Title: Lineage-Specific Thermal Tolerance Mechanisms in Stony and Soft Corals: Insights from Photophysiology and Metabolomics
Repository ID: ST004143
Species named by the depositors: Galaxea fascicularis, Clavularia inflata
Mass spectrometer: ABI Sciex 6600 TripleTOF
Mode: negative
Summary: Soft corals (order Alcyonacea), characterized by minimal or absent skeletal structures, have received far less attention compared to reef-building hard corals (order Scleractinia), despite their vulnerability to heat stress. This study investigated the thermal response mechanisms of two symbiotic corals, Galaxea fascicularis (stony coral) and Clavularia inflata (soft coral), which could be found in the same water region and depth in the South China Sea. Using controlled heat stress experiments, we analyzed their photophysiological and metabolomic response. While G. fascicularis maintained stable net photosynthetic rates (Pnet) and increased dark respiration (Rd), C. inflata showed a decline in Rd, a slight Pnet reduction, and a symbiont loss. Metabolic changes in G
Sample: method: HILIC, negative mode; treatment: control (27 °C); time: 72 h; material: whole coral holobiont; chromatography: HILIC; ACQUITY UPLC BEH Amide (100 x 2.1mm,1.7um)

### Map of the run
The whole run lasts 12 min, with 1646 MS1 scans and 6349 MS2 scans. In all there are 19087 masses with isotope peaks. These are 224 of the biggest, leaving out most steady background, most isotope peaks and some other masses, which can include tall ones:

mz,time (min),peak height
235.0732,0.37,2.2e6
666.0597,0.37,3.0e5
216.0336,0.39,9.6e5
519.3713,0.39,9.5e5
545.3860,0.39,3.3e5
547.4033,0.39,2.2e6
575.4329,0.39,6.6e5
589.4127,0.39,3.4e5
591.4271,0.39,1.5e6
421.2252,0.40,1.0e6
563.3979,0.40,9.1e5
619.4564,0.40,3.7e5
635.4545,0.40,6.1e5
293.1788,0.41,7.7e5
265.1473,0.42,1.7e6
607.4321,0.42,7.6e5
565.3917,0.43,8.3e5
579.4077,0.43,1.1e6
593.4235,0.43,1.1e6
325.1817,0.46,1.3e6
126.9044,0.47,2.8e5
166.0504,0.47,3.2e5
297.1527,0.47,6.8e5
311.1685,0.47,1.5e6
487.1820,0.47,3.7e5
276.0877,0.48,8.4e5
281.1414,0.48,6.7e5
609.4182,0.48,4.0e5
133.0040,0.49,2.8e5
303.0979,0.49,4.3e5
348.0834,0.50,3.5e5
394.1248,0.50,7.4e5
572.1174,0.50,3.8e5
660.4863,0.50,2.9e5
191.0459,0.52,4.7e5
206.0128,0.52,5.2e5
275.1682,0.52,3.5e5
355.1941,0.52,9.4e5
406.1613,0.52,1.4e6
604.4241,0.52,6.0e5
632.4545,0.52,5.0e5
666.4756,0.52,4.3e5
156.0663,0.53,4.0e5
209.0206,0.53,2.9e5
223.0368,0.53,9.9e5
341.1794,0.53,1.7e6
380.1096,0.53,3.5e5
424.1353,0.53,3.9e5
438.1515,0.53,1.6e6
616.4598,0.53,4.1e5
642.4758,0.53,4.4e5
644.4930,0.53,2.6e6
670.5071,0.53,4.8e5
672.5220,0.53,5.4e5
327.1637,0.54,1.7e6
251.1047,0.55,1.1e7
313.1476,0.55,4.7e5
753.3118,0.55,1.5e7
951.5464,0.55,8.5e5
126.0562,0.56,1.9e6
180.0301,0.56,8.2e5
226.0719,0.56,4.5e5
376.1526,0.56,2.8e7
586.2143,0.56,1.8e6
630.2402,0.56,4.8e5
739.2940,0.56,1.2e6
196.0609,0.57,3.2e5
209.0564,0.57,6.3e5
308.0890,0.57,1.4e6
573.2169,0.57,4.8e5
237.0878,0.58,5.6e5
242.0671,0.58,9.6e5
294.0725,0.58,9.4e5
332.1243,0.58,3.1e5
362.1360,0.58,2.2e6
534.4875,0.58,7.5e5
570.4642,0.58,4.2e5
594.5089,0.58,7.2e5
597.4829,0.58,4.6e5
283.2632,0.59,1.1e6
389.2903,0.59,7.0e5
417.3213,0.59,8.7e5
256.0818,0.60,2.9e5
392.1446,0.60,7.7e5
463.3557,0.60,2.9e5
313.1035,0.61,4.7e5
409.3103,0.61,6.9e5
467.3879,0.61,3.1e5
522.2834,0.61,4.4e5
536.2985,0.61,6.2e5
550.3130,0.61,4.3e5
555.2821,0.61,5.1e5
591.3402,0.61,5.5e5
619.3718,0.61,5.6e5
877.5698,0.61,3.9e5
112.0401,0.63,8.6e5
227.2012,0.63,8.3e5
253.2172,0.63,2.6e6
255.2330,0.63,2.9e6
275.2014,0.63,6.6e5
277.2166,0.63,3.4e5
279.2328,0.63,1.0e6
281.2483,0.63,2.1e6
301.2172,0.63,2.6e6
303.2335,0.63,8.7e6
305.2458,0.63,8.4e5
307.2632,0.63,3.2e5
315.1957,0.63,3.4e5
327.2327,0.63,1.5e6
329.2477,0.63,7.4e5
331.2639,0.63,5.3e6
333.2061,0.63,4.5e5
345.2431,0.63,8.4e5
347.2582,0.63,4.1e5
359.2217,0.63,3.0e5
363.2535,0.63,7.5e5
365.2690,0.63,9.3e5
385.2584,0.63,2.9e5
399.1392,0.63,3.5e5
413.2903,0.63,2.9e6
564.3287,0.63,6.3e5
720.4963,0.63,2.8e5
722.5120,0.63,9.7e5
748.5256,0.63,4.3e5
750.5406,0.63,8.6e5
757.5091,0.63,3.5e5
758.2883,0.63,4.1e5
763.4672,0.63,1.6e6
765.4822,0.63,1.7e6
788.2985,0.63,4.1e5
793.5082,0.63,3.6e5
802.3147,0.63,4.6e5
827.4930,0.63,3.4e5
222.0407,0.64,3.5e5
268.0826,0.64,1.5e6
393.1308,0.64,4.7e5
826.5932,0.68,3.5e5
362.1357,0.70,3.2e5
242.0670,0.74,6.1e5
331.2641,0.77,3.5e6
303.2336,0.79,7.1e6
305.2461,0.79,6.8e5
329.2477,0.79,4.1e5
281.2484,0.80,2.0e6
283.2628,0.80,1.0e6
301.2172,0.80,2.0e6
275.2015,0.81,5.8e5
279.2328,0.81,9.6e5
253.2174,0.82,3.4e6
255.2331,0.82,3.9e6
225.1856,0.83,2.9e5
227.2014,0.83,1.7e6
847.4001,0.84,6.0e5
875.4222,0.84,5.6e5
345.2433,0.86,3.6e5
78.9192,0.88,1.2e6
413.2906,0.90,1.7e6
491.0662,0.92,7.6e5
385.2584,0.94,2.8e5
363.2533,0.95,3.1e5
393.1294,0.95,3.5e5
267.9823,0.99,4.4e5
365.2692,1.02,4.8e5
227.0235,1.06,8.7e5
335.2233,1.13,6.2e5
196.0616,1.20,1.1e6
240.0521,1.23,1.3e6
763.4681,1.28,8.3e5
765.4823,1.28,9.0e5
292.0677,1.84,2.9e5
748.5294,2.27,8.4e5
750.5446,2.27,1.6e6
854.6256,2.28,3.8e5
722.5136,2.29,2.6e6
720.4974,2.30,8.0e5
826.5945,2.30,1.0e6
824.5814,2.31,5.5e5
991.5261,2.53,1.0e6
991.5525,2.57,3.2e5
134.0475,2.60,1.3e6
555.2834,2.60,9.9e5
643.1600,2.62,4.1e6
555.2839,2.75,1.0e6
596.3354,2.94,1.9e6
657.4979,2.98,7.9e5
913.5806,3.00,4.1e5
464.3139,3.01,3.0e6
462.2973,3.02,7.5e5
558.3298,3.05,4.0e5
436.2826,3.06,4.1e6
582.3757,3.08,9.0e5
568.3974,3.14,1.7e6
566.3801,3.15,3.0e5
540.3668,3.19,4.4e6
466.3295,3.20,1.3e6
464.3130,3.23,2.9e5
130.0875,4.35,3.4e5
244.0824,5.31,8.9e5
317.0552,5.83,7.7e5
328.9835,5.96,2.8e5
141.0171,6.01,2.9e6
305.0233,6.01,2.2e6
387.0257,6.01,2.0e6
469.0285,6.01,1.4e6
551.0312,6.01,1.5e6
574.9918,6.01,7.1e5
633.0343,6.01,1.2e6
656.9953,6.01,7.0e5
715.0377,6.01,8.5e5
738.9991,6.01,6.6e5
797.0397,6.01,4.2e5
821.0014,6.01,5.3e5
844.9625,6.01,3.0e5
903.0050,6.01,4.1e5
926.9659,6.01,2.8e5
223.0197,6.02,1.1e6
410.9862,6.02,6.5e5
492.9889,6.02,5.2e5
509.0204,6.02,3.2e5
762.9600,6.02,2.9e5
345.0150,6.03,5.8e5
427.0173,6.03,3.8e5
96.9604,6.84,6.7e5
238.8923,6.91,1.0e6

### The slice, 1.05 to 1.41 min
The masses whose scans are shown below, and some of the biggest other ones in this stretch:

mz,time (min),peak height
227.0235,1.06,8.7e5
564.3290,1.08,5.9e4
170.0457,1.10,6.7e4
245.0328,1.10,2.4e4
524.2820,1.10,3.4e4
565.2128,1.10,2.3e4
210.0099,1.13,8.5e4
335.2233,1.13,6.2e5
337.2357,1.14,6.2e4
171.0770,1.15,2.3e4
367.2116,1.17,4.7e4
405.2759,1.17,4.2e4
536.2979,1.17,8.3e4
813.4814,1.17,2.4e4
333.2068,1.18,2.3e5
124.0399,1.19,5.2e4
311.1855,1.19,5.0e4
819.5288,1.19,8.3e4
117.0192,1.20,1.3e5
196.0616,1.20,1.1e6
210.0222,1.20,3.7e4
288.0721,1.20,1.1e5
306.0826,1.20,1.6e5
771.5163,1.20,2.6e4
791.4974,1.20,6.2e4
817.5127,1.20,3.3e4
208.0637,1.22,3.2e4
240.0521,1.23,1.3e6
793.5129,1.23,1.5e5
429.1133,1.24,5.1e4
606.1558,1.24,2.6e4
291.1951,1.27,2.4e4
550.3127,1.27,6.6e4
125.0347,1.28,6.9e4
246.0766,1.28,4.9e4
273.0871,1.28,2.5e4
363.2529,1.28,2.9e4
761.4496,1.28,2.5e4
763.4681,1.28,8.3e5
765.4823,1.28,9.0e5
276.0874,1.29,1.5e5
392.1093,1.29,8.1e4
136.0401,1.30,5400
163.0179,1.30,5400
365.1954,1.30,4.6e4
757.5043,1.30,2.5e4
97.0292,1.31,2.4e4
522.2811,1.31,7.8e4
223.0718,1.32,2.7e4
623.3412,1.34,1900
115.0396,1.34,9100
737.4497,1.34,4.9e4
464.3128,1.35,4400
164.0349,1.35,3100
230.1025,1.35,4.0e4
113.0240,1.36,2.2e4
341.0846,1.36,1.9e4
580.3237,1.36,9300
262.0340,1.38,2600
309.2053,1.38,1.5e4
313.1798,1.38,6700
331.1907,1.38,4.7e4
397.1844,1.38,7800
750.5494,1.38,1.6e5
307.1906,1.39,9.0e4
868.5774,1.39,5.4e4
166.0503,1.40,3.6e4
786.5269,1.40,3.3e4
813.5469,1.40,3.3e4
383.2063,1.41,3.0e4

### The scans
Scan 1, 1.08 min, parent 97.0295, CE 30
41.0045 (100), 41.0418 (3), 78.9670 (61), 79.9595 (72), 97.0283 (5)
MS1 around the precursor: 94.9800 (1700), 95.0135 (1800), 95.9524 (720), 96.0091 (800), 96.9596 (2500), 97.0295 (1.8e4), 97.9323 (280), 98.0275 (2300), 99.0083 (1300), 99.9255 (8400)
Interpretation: Ion formula probably C5H5O2-.

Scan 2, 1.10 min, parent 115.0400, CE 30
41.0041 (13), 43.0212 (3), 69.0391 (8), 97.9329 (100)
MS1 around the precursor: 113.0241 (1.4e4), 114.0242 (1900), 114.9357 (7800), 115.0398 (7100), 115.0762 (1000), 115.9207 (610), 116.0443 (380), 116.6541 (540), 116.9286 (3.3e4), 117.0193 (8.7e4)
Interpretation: Ion formula C5H7O3-; adduct and structure open. Some main peaks are unassigned, so the spectrum may be mixed. The spectrum may be mixed.

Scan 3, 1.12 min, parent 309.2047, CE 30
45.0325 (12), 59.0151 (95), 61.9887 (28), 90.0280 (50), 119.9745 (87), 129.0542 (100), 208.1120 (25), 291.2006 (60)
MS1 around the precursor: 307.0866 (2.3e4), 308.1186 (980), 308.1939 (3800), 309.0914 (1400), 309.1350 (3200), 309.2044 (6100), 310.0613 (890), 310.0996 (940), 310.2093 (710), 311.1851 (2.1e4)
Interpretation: Ion formula probably C18H29O4-. A better scan would help confirm this.

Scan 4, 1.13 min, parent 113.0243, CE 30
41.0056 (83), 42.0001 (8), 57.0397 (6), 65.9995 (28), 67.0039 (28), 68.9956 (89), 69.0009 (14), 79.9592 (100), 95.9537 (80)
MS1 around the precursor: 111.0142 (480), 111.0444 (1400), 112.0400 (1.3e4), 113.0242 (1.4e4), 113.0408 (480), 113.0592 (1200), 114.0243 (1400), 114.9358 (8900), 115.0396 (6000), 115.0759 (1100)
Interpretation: Ion formula C5H5O3-; adduct and structure open. A better scan would help confirm this. Some main peaks are unassigned, so the spectrum may be mixed.

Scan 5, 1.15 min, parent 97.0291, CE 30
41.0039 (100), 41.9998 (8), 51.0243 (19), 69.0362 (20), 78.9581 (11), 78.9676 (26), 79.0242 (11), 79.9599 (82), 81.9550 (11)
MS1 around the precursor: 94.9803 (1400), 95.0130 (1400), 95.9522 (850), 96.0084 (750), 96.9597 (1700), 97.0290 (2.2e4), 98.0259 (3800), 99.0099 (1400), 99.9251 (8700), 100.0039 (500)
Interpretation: Ion formula probably C5H5O2-.

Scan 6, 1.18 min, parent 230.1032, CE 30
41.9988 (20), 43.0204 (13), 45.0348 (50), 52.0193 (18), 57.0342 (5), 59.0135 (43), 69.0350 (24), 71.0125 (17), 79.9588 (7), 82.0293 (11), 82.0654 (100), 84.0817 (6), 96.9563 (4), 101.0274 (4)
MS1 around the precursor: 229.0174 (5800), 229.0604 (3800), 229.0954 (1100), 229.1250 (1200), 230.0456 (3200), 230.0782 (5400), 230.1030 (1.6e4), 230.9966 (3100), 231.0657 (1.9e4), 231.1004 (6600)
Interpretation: C10H16NO5-; most likely C10H17NO5 as [M-H]-. No structure assigned. (p = 0.94). Class: Carboxylic acids and derivatives.
Peak assignments:
  41.9988 CNO- (loss of C9H16O4)
  43.0204 C2H3O- (loss of C8H13NO4)
  45.0348 C2H5O- (loss of C8H11NO4)
  52.0193 C3H2N- (loss of C7H14O5)
  57.0342 C3H5O- (loss of C7H11NO4)
  59.0135 C2H3O2- (loss of C8H13NO3)
  69.0350 C4H5O- (loss of C6H11NO4)
  71.0125 C3H3O2- (loss of C7H13NO3)
  82.0293 C4H4NO- (loss of C6H12O4)
  82.0654 C5H8N- (loss of C5H8O5)
  84.0817 C5H10N- (loss of C5H6O5)
Structure candidates for C10H17NO5 [M-H]-, most likely first:
  CCOC(=O)C(=O)NC(CC(C)C)C(=O)O (in silico) (0.19)
  not listed (0.81)

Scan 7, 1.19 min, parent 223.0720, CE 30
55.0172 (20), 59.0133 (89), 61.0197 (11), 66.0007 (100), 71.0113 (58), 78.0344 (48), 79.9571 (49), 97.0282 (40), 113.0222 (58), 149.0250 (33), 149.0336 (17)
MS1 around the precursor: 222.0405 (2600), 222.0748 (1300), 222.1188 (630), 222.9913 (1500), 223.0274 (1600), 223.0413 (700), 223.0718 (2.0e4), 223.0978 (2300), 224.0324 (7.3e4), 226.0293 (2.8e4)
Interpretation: Precursor loses C6H10O5 to 61.0197. By mass alone: 59.0133 C2H3O2-, 55.0172 C3H3O-.

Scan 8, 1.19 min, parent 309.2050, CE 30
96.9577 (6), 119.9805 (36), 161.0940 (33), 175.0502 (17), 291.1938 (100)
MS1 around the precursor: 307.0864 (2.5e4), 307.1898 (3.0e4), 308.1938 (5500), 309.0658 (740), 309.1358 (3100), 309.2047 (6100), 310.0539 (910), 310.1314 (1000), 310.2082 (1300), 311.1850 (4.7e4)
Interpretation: Ion formula probably C18H29O4-. (p = 0.52).
Peak assignments:
  291.1938 C18H27O3- (loss of H2O)

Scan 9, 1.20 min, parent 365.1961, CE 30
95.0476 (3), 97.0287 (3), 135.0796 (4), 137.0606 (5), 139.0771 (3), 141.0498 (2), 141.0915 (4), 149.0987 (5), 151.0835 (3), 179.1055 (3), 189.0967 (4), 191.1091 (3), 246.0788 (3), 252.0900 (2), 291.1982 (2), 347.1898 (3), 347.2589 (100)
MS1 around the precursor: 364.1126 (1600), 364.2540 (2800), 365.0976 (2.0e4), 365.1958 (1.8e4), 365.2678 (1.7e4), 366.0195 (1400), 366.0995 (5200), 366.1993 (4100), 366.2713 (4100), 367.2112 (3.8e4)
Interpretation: Ion formula probably C20H29O6-. This ion alone may not settle the call. Some main peaks are unassigned, so the spectrum may be mixed. The spectrum may be mixed.

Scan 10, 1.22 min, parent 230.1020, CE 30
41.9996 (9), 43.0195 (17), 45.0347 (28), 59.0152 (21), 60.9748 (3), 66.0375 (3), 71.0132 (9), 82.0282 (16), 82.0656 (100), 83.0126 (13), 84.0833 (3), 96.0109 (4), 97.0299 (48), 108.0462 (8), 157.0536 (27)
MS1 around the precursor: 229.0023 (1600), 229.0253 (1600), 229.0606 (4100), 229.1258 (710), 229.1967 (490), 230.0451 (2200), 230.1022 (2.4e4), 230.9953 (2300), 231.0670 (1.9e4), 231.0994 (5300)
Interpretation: C10H16NO5-; most likely C10H17NO5 as [M-H]-. No structure assigned. (p = 0.95). Class: Carboxylic acids and derivatives.
Peak assignments:
  41.9996 CNO- (loss of C9H16O4)
  43.0195 C2H3O- (loss of C8H13NO4)
  45.0347 C2H5O- (loss of C8H11NO4)
  59.0152 C2H3O2- (loss of C8H13NO3)
  71.0132 C3H3O2- (loss of C7H13NO3)
  82.0282 C4H4NO- (loss of C6H12O4)
  82.0656 C5H8N- (loss of C5H8O5)
  83.0126 C4H3O2- (loss of C6H13NO3)
  97.0299 C5H5O2- (loss of C5H11NO3)
  108.0462 C6H6NO- (loss of C4H10O4)
Structure candidates for C10H17NO5 [M-H]-, most likely first:
  CCOC(=O)C(=O)NC(CC(C)C)C(=O)O (in silico) (0.19)
  not listed (0.81)

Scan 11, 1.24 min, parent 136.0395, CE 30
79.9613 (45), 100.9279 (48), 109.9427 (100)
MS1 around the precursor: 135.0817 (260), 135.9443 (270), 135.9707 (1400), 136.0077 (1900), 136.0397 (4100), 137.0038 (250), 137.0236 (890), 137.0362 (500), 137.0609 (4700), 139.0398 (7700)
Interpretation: Ion formula probably C7H6NO2-. Some main peaks are unassigned, so the spectrum may be mixed.

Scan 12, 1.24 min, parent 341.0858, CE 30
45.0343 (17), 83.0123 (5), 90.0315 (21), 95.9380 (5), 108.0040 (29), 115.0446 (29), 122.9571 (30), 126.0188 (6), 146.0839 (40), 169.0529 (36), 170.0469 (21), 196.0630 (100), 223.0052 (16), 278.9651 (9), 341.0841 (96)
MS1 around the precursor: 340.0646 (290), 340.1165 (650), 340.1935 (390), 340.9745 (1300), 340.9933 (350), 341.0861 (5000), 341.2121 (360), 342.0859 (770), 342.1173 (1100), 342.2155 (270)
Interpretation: C11H21N2O6S2-; most likely C11H22N2O6S2 as [M-H]-. No structure assigned. (p = 0.92). Class: Carboxylic acids and derivatives. A better scan would help confirm this.
Peak assignments:
  45.0343 C2H5O-
  83.0123 C4H3O2-
  122.9571 C2H3O2S2-
  126.0188 C5H4NO3-
  169.0529 C5H13O4S- (loss of C6H8N2O2S)
  170.0469 C7H8NO4-
  341.0841 C11H21N2O6S2- (precursor)
Structure candidates for C11H22N2O6S2 [M-H]-, most likely first:
  CC(C)(CO)C(O)C(=O)NCCC(=O)NCCS(=O)(=O)S (in silico) (0.11)
  not listed (0.89)

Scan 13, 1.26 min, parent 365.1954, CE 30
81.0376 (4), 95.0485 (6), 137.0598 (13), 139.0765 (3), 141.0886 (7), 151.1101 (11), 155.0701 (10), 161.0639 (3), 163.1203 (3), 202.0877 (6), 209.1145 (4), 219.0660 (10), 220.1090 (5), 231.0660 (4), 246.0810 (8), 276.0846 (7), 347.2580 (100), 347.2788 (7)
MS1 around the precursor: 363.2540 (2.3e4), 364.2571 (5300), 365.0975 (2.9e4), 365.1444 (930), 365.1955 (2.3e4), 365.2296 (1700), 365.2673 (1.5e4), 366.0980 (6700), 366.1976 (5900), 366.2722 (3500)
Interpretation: Ion formula probably C20H29O6-. This ion alone may not settle the call. Some main peaks are unassigned, so the spectrum may be mixed. The spectrum may be mixed.

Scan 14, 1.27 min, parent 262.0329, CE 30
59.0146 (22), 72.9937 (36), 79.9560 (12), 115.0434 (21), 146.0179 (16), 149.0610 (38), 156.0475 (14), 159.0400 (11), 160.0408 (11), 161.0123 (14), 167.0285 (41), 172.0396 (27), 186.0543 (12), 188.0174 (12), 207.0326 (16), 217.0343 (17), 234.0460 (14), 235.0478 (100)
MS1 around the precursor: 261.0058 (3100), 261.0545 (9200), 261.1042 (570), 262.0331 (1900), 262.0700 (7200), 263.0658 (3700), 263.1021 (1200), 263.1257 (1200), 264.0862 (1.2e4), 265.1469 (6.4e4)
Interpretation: Ion formula C10H9NNaO6-; adduct and structure open. This ion alone may not settle the call. Some main peaks are unassigned, so the spectrum may be mixed. The spectrum may be mixed.

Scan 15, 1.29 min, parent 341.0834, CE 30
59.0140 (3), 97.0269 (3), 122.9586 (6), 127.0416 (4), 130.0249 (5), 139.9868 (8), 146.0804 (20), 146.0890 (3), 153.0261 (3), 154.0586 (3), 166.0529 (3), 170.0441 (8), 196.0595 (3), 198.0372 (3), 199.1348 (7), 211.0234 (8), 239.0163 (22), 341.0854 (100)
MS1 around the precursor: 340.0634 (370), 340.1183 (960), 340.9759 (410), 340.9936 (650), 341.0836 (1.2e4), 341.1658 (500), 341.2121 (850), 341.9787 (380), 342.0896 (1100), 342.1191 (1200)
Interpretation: C11H21N2O6S2-; most likely C11H22N2O6S2 as [M-H]-. No structure assigned. A better scan would help confirm this. (p = 0.92).
Peak assignments:
  59.0140 C2H3O2-
  122.9586 C2H3O2S2-
  146.0804 C6H12NO3- (loss of C5H9NO3S2)
  166.0529 C5H12NO3S- (loss of C6H9NO3S)
  170.0441 C7H8NO4-
  239.0163 C6H11N2O4S2- (loss of C5H10O2)
  341.0854 C11H21N2O6S2- (precursor)
Structure candidates for C11H22N2O6S2 [M-H]-, most likely first:
  CC(C)(CO)C(O)C(=O)NCCC(=O)NCCS(=O)(=O)S (in silico) (0.11)
  not listed (0.89)

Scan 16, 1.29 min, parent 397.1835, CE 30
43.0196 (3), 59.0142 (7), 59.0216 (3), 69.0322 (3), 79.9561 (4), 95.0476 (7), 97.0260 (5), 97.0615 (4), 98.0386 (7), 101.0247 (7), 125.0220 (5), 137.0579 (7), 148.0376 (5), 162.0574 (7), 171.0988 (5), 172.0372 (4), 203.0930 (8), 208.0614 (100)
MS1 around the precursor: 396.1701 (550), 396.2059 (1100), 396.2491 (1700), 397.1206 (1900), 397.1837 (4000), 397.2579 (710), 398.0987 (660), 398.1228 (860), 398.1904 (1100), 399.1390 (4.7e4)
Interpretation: Ion formula probably C20H29O8-. A better scan would help confirm this. Some main peaks are unassigned, so the spectrum may be mixed.

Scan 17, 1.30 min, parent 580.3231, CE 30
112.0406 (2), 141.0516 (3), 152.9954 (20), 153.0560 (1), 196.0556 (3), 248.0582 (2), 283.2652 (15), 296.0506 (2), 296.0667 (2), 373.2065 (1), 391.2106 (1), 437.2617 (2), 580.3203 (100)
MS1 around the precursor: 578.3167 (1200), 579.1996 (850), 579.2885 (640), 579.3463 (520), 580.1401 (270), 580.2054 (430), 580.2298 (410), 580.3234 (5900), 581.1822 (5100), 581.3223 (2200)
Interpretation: Ion formula probably C27H51NO10P-. (p = 0.54).
Peak assignments:
  112.0406 C5H6NO2-
  152.9954 C3H6O5P-
  153.0560 C8H9O3-
  248.0582 C12H10NO5-
  283.2652 C18H35O2-
  296.0667 C13H15NO5P-
  580.3203 C27H51NO10P- (precursor)
Structure candidates for C27H52NO10P [M-H]-, most likely first:
  CCCCCCCCCCCCCCCCCC(=O)OCC(O)COP(=O)(O)OCC(NC(=O)CC)C(=O)O (0.07)
  CCCCCCCCCCCCCCCCCC(=O)OCC(O)COP(=O)(O)OCCNC(=O)CCC(=O)O (in silico) (0.03)
  not listed (0.90)

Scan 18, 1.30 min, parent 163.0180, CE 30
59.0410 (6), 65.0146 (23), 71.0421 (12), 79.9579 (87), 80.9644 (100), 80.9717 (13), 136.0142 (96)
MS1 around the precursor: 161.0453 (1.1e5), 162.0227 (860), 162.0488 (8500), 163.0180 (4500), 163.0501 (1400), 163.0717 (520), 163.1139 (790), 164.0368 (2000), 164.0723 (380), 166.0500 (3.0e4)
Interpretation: Ion formula probably C4H7N2O3S-. (p = 0.51).
Peak assignments:
  65.0146 C3HN2-
  80.9644 HO3S- (loss of C4H6N2)
Structure candidates for C4H8N2O3S [M-H]-, most likely first:
  1,2,3,4-tetrahydropyrimidine-4-sulfonic acid, O=S(=O)(O)C1C=CNCN1 (0.11)
  not listed (0.89)

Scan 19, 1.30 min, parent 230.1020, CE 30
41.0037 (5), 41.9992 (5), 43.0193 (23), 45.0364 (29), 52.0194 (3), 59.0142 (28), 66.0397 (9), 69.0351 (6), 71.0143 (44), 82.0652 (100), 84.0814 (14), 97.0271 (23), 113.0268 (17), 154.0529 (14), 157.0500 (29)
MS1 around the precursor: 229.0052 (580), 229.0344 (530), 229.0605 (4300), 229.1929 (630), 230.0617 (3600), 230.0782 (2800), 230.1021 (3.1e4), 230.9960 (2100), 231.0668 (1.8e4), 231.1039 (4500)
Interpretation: C10H16NO5-; most likely C10H17NO5 as [M-H]-. No structure assigned. (p = 0.93). Class: Carboxylic acids and derivatives.
Peak assignments:
  41.0037 C2HO- (loss of C8H15NO4)
  41.9992 CNO- (loss of C9H16O4)
  43.0193 C2H3O- (loss of C8H13NO4)
  59.0142 C2H3O2- (loss of C8H13NO3)
  69.0351 C4H5O- (loss of C6H11NO4)
  71.0143 C3H3O2- (loss of C7H13NO3)
  82.0652 C5H8N- (loss of C5H8O5)
  84.0814 C5H10N- (loss of C5H6O5)
  157.0500 C7H9O4- (loss of C3H7NO)
Structure candidates for C10H17NO5 [M-H]-, most likely first:
  CCOC(=O)C(=O)NC(CC(C)C)C(=O)O (in silico) (0.19)
  not listed (0.81)

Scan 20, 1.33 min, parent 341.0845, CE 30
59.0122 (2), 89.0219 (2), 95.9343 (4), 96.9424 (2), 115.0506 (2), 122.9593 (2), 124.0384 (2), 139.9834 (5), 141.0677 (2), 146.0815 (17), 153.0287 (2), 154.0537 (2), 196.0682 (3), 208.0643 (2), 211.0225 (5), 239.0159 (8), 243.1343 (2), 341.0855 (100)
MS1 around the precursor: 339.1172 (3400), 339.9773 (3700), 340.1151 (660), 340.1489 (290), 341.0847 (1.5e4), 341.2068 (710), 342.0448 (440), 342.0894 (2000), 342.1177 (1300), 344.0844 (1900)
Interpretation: C11H21N2O6S2-; most likely C11H22N2O6S2 as [M-H]-. No structure assigned. (p = 0.90).
Peak assignments:
  59.0122 C2H3O2-
  96.9424 HO2S2-
  115.0506 C4H7N2O2-
  122.9593 C2H3O2S2-
  139.9834 C2H6NO2S2-
  141.0677 C6H9N2O2-
  146.0815 C6H12NO3- (loss of C5H9NO3S2)
  154.0537 C4H12NO3S- (loss of C7H9NO3S)
  208.0643 C7H14NO4S- (loss of C4H7NO2S)
  211.0225 C5H11N2O3S2- (loss of C6H10O3)
  239.0159 C6H11N2O4S2- (loss of C5H10O2)
  243.1343 C11H19N2O4- (loss of H2O2S2)
  341.0855 C11H21N2O6S2- (precursor)
Structure candidates for C11H22N2O6S2 [M-H]-, most likely first:
  CC(C)(CO)C(O)C(=O)NCCC(=O)NCCS(=O)(=O)S (in silico) (0.12)
  not listed (0.88)

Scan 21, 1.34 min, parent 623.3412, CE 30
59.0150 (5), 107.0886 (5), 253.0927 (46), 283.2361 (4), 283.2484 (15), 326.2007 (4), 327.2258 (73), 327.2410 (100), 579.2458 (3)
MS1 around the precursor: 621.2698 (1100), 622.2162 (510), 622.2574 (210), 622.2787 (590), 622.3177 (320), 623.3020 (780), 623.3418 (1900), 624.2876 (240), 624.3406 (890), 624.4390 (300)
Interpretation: Ion formula probably C33H51O11-. This ion alone may not settle the call. Some main peaks are unassigned, so the spectrum may be mixed.

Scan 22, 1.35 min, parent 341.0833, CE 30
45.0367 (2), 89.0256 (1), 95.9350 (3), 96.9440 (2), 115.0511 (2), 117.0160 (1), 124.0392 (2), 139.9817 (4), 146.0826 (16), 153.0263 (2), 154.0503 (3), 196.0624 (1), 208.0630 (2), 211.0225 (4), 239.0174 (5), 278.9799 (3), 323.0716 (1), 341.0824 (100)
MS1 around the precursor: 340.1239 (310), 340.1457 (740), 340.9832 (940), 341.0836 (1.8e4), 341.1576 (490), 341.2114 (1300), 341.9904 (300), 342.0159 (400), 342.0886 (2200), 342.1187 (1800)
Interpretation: C11H21N2O6S2-; most likely C11H22N2O6S2 as [M-H]-. No structure assigned. (p = 0.93).
Peak assignments:
  89.0256 C3H5O3-
  115.0511 C4H7N2O2-
  124.0392 C6H6NO2-
  146.0826 C6H12NO3- (loss of C5H9NO3S2)
  154.0503 C7H8NO3-
  196.0624 C9H10NO4-
  211.0225 C5H11N2O3S2- (loss of C6H10O3)
  239.0174 C6H11N2O4S2- (loss of C5H10O2)
  323.0716 C11H19N2O5S2- (loss of H2O)
  341.0824 C11H21N2O6S2- (precursor)
Structure candidates for C11H22N2O6S2 [M-H]-, most likely first:
  CC(C)(CO)C(O)C(=O)NCCC(=O)NCCS(=O)(=O)S (in silico) (0.12)
  not listed (0.88)

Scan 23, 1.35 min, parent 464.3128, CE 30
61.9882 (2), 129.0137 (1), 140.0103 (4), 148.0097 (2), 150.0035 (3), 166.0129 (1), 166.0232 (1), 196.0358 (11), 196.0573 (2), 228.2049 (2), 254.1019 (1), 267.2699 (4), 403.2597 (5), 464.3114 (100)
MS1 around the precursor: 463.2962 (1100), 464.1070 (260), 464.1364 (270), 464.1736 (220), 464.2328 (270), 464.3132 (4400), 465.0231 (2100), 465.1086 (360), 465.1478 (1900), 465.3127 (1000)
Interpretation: Ion formula C23H47NO6P-; adduct and structure open. (p = 1.00). Class: Glycerophospholipids.
Peak assignments:
  140.0103 C2H7NO4P-
  196.0358 C5H11NO5P-
  267.2699 C18H35O- (loss of C5H12NO5P)
  403.2597 C21H40O5P- (loss of C2H7NO)
  464.3114 C23H47NO6P- (precursor)

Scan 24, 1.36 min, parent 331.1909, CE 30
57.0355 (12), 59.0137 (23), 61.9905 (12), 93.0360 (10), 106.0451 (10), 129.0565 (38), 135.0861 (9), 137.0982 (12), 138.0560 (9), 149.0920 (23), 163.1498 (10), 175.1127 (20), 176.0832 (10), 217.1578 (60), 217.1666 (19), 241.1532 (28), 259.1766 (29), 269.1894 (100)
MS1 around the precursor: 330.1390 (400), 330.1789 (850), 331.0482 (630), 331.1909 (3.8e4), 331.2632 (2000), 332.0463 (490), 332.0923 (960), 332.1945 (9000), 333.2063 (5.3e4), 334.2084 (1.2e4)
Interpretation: Ion formula C20H27O4-; adduct and structure open. (p = 0.93).
Peak assignments:
  57.0355 C3H5O-
  59.0137 C2H3O2-
  93.0360 C6H5O-
  129.0565 C6H9O3-
  137.0982 C9H13O- (loss of C11H14O3)
  163.1498 C12H19- (loss of C8H8O4)
  175.1127 C12H15O- (loss of C8H12O3)
  217.1578 C15H21O- (loss of C5H6O3)
  269.1894 C19H25O- (loss of CH2O3)

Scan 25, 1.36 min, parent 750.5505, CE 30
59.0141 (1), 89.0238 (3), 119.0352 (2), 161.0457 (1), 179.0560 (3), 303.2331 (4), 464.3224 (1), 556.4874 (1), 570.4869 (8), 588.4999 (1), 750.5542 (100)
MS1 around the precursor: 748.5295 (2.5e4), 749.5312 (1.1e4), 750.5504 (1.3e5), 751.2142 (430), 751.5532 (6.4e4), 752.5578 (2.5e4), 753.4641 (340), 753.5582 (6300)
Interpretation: Candidate ion formulas, none certain: C43H76NO9-, score 0.61; C43H77NO7P-, score 0.09. Top candidate: [M-H]- of C43H77NO9. Assuming C43H76NO9-: fragments: 588.4999 C37H66NO4-, 570.4869 C37H64NO3-, 556.4874 C40H62N-, 464.3224 C23H46NO8-, 303.2331 C20H31O2-, 179.0560 C6H11O6-, 161.0457 C6H9O5-, 119.0352 C4H7O4-, 89.0238 C3H5O3-, 59.0141 C2H3O2-. Precursor loses C6H10O5 to 588.4999, C6H12O6 to 570.4869.

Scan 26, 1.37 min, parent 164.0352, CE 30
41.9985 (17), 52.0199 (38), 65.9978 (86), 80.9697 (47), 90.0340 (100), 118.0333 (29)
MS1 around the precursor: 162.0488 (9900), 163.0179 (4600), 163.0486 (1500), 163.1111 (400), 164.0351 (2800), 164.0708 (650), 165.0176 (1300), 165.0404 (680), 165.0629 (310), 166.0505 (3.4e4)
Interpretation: Precursor loses C2H2O3 to 90.0340. By mass alone: 52.0199 C3H2N-.

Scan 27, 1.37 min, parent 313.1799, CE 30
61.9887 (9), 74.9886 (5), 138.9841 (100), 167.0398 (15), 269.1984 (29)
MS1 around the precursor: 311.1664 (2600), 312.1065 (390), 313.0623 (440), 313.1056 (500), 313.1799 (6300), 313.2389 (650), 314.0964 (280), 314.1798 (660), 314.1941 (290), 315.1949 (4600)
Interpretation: Ion formula C20H25O3-; adduct and structure open. This ion alone may not settle the call. Some main peaks are unassigned, so the spectrum may be mixed.

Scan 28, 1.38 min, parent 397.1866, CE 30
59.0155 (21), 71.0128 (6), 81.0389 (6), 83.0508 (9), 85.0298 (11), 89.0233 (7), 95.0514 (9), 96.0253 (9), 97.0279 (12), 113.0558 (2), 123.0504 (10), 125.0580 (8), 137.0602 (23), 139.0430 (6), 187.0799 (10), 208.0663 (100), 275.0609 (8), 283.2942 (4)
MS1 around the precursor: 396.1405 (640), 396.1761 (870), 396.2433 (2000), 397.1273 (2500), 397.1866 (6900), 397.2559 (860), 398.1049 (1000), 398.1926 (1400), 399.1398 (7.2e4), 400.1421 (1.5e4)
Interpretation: Ion formula probably C20H29O8-. A better scan would help confirm this. Some main peaks are unassigned, so the spectrum may be mixed.

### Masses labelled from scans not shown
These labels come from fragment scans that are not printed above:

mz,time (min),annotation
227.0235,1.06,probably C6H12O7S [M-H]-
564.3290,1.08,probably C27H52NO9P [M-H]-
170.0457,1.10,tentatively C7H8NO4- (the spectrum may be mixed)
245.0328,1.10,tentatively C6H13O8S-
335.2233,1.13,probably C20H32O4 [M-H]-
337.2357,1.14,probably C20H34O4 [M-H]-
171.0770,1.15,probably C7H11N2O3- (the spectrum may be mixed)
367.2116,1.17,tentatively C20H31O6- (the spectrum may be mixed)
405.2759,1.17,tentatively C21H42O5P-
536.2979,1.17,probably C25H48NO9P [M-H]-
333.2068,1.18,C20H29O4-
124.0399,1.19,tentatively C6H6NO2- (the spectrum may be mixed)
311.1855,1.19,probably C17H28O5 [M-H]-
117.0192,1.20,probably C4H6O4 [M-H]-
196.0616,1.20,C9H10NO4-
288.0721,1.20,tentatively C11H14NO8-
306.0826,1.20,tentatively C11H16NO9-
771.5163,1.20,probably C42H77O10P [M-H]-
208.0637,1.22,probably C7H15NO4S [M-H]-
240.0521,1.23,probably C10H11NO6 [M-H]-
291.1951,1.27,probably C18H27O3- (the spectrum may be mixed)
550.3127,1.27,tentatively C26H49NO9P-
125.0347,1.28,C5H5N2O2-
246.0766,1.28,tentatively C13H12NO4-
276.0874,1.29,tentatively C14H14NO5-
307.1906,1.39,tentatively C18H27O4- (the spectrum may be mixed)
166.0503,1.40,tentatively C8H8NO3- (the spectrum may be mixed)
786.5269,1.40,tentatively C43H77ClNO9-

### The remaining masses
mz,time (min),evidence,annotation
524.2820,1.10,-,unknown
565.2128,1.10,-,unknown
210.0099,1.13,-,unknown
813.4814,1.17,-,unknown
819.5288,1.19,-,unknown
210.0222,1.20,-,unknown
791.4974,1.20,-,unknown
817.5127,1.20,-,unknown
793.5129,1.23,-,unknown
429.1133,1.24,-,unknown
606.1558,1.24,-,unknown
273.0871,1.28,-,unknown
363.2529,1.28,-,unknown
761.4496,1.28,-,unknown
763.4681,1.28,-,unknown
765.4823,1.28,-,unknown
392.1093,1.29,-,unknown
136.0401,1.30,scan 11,tentatively C7H6NO2- (the spectrum may be mixed)
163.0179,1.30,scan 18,tentatively C4H7N2O3S-
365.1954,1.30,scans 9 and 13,tentatively C20H29O6- (the spectrum may be mixed)
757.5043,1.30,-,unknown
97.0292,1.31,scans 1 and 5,tentatively C5H5O2-
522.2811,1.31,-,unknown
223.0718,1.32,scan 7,unknown
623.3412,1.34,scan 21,tentatively C33H51O11- (the spectrum may be mixed)
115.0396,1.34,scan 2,probably C5H7O3- (the spectrum may be mixed)
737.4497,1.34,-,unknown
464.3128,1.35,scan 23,C23H47NO6P-
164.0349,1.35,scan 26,unknown
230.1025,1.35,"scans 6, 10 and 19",probably C10H17NO5 [M-H]-
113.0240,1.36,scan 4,probably C5H5O3- (the spectrum may be mixed)
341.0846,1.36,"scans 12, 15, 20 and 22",probably C11H22N2O6S2 [M-H]-
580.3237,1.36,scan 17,tentatively C27H51NO10P-
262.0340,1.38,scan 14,probably C10H9NNaO6- (the spectrum may be mixed)
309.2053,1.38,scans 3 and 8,tentatively C18H29O4-
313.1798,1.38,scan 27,probably C20H25O3- (the spectrum may be mixed)
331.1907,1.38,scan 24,C20H27O4-
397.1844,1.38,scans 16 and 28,tentatively C20H29O8- (the spectrum may be mixed)
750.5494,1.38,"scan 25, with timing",probably [M-H]- of the molecule that gives 786.5269 (tentatively C43H77NO9)
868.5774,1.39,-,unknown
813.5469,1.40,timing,probably [M+NO3]- of the molecule that gives 786.5269 (tentatively C43H77NO9)
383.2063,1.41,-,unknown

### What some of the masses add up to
- At 1.40 min, 3 masses probably come from one molecule, C43H77NO9: 786.5269 [M+Cl]-, 750.5494 [M-H]- and 813.5469 [M+NO3]-.